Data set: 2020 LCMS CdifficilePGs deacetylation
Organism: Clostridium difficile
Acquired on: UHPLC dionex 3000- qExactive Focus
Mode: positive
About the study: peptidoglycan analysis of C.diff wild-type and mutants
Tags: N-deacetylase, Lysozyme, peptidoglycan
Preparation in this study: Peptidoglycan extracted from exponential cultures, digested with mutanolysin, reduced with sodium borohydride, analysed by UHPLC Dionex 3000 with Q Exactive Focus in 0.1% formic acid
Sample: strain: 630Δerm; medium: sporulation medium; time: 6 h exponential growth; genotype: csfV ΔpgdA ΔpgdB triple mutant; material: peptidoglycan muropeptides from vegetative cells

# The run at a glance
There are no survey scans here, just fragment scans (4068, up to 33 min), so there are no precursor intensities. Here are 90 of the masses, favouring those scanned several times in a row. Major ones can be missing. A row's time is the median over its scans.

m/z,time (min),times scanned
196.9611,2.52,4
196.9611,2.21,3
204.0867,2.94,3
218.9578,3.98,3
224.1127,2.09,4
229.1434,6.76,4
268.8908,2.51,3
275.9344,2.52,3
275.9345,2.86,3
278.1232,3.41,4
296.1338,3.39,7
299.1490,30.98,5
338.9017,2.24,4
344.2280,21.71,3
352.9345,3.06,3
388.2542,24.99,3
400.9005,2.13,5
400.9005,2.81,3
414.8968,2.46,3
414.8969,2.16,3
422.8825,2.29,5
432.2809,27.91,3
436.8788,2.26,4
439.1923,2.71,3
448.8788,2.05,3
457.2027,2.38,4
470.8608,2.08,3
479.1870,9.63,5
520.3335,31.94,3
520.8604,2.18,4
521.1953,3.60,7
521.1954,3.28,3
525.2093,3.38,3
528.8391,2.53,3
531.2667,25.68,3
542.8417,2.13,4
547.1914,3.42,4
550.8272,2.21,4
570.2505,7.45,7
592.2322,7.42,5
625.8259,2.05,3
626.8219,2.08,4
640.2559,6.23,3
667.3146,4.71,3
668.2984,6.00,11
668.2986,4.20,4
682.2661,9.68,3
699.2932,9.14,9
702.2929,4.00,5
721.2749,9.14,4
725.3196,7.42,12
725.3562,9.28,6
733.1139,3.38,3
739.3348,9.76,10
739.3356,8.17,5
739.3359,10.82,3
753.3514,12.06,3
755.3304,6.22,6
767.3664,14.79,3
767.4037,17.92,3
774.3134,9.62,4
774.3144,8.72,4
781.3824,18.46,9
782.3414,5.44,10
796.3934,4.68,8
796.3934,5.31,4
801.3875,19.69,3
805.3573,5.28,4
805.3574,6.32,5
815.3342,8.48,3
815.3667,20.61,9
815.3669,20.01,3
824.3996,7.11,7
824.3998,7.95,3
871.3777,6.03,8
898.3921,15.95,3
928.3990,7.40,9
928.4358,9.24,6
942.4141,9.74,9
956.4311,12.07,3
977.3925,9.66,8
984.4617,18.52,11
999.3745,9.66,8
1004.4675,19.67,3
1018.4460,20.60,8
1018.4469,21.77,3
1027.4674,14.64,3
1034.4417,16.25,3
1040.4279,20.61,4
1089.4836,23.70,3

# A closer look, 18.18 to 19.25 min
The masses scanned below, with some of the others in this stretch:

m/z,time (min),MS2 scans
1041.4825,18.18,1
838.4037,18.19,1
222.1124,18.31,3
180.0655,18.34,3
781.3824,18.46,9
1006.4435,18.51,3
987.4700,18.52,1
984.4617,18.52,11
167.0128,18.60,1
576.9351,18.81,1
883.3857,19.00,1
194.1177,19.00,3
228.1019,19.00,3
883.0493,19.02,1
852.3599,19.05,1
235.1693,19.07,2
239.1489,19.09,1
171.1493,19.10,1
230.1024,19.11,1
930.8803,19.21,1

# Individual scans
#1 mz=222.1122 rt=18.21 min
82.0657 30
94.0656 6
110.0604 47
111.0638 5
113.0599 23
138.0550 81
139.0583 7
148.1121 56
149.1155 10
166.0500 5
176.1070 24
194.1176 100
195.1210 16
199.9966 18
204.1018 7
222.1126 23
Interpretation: C12H16NO3+; most likely C12H15NO3 as [M+H]+. No structure assigned.
Assigned peaks: 82.0657 C5H8N+; 94.0656 C6H8N+; 110.0604 C6H8NO+; 113.0599 C6H9O2+; 138.0550 C7H8NO2+; 148.1121 C10H14N+; 166.0500 C8H8NO3+; 176.1070 C11H14NO+; 194.1176 C11H16NO2+; 204.1018 C12H14NO2+; 222.1126 precursor

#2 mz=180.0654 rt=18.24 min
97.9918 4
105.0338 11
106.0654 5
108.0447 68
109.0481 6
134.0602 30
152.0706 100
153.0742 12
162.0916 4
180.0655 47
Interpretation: C9H10NO3+; most likely C9H9NO3 as [M+H]+. No structure assigned.
Assigned peaks: 105.0338 C7H5O+; 106.0654 C7H8N+; 108.0447 C6H6NO+; 134.0602 C8H8NO+; 152.0706 C8H10NO2+; 180.0655 precursor

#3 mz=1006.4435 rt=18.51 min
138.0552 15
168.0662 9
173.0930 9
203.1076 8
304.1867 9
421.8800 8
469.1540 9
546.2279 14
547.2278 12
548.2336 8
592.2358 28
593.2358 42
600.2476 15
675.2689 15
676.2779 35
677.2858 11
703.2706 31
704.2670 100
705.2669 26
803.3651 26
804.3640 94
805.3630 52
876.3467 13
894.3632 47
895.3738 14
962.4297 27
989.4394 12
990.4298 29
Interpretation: By mass alone: 168.0662 C8H10NO3+, 138.0552 C7H8NO2+.

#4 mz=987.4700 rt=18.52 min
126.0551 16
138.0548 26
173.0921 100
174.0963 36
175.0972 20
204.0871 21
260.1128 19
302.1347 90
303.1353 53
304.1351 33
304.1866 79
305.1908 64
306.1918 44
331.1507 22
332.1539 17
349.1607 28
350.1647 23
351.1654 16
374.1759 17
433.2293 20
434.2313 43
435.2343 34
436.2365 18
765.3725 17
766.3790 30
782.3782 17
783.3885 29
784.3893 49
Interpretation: By mass alone: 173.0921 C7H13N2O3+, 138.0548 C7H8NO2+, 126.0551 C6H8NO2+.

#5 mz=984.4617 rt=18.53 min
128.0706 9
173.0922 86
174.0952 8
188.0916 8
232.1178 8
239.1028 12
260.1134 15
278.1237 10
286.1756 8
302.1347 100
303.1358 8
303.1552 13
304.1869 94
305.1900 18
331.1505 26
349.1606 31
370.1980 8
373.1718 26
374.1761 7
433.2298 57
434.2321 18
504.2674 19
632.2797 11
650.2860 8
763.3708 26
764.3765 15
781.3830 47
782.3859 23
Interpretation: By mass alone: 173.0922 C7H13N2O3+, 128.0706 C6H10NO2+.

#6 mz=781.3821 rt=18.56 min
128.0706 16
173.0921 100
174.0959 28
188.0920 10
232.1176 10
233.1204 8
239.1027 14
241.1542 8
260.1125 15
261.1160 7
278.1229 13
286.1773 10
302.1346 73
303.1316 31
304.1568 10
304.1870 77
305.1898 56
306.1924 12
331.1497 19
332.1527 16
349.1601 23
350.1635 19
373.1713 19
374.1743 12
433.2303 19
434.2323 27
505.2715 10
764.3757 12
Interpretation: By mass alone: 173.0921 C7H13N2O3+, 128.0706 C6H10NO2+.

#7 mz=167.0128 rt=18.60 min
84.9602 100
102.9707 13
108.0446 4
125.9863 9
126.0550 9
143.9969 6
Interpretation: Reads as calcium adduct ion (CaC5H7N2O2+).

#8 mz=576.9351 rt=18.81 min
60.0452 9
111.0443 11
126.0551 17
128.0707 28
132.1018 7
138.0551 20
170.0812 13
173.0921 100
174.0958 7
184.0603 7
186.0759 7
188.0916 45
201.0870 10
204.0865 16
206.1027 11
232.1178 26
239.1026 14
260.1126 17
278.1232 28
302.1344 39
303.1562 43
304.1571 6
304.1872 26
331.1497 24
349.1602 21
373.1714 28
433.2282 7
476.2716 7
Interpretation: By mass alone: 173.0921 C7H13N2O3+, 170.0812 C8H12NO3+, 138.0551 C7H8NO2+, 132.1018 C6H14NO2+, 128.0707 C6H10NO2+, 126.0551 C6H8NO2+, 111.0443 C6H7O2+.

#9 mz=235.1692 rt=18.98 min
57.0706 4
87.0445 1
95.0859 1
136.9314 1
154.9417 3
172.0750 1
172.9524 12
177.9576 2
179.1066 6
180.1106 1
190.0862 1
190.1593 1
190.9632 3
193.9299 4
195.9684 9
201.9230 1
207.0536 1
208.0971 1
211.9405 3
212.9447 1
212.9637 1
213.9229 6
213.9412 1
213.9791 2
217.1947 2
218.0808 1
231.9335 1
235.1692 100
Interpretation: By mass alone: 95.0859 C7H11+, 87.0445 C4H7O2+.

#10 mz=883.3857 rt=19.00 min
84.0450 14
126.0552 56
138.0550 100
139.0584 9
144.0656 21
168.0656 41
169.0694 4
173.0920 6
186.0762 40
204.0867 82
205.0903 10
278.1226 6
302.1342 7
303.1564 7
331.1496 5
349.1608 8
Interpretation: By mass alone: 173.0920 C7H13N2O3+, 168.0656 C8H10NO3+, 144.0656 C6H10NO3+, 138.0550 C7H8NO2+, 126.0552 C6H8NO2+, 84.0450 C4H6NO+.

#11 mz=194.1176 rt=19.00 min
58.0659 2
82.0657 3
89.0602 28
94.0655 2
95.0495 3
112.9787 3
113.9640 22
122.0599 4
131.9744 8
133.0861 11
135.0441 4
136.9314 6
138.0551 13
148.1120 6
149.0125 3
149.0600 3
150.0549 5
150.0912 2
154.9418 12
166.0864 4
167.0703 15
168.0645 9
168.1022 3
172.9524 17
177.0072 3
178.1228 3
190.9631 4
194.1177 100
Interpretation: Ion formula probably C11H16NO2+.

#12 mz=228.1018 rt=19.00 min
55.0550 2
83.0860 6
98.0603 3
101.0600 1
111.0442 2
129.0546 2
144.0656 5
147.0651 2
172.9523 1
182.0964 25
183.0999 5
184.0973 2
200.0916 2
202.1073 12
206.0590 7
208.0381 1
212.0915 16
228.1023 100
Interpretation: C14H14NO2+; most likely C14H13NO2 as [M+H]+. No structure assigned.

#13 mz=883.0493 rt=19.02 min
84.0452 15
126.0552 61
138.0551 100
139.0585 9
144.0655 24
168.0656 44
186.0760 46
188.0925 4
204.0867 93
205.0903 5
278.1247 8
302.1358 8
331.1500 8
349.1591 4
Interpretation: By mass alone: 168.0656 C8H10NO3+, 144.0655 C6H10NO3+, 138.0551 C7H8NO2+, 126.0552 C6H8NO2+, 84.0452 C4H6NO+.

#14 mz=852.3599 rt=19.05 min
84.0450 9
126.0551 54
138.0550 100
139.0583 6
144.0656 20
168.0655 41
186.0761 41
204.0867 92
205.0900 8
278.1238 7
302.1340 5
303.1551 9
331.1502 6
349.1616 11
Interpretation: By mass alone: 168.0655 C8H10NO3+, 144.0656 C6H10NO3+, 138.0550 C7H8NO2+, 126.0551 C6H8NO2+, 84.0450 C4H6NO+.

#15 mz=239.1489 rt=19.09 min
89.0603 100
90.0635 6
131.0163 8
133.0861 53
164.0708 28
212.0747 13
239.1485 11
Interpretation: By mass alone: 133.0861 C6H13O3+, 89.0603 C4H9O2+. Commonly read as 133.0861 (polyethylene glycol unit), 89.0603 (polyethylene glycol unit), though other structures fit.

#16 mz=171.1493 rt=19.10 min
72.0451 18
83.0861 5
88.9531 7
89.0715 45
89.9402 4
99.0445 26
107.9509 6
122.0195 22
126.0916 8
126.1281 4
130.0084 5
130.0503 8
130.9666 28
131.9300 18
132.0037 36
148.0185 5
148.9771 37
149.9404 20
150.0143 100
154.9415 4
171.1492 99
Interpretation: By mass alone: 126.0916 C7H12NO+, 89.0715 C3H9N2O+, 72.0451 C3H6NO+.

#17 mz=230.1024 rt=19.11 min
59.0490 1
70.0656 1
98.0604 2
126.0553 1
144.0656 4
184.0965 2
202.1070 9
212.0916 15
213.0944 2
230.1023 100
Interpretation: Ion formula probably C10H16NO5+.
Assigned peaks: 59.0490 C3H7O+; 70.0656 C4H8N+; 98.0604 C5H8NO+; 126.0553 C6H8NO2+; 144.0656 C6H10NO3+; 184.0965 C9H14NO3+; 202.1070 C9H16NO4+; 212.0916 C10H14NO4+; 230.1023 precursor

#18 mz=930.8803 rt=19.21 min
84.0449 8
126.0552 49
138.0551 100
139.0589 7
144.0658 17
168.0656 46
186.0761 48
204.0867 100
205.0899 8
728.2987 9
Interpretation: By mass alone: 168.0656 C8H10NO3+, 144.0658 C6H10NO3+, 138.0551 C7H8NO2+, 126.0552 C6H8NO2+, 84.0449 C4H6NO+.

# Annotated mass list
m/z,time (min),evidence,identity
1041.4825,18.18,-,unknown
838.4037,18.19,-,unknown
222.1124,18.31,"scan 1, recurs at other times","probably C12H15NO3 [M+H]+ (perhaps background, or a peak's tail)"
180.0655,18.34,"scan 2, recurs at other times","probably C9H9NO3 [M+H]+ (perhaps background, or a peak's tail)"
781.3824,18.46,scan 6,unknown
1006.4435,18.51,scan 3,unknown
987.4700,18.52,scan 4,unknown
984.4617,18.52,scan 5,unknown
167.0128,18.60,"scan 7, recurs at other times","probably a calcium adduct ion (perhaps background, or a peak's tail)"
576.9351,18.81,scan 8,unknown
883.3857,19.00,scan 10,unknown
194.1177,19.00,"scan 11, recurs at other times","tentatively C11H16NO2+ (perhaps background, or a peak's tail)"
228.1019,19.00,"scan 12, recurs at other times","probably C14H13NO2 [M+H]+ (perhaps background, or a peak's tail)"
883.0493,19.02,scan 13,unknown
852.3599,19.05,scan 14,unknown
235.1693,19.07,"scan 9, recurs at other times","unknown (perhaps background, or a peak's tail)"
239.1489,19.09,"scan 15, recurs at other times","unknown (perhaps background, or a peak's tail)"
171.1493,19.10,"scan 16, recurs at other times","unknown (perhaps background, or a peak's tail)"
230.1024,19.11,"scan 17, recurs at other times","tentatively C10H16NO5+ (perhaps background, or a peak's tail)"
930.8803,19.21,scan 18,unknown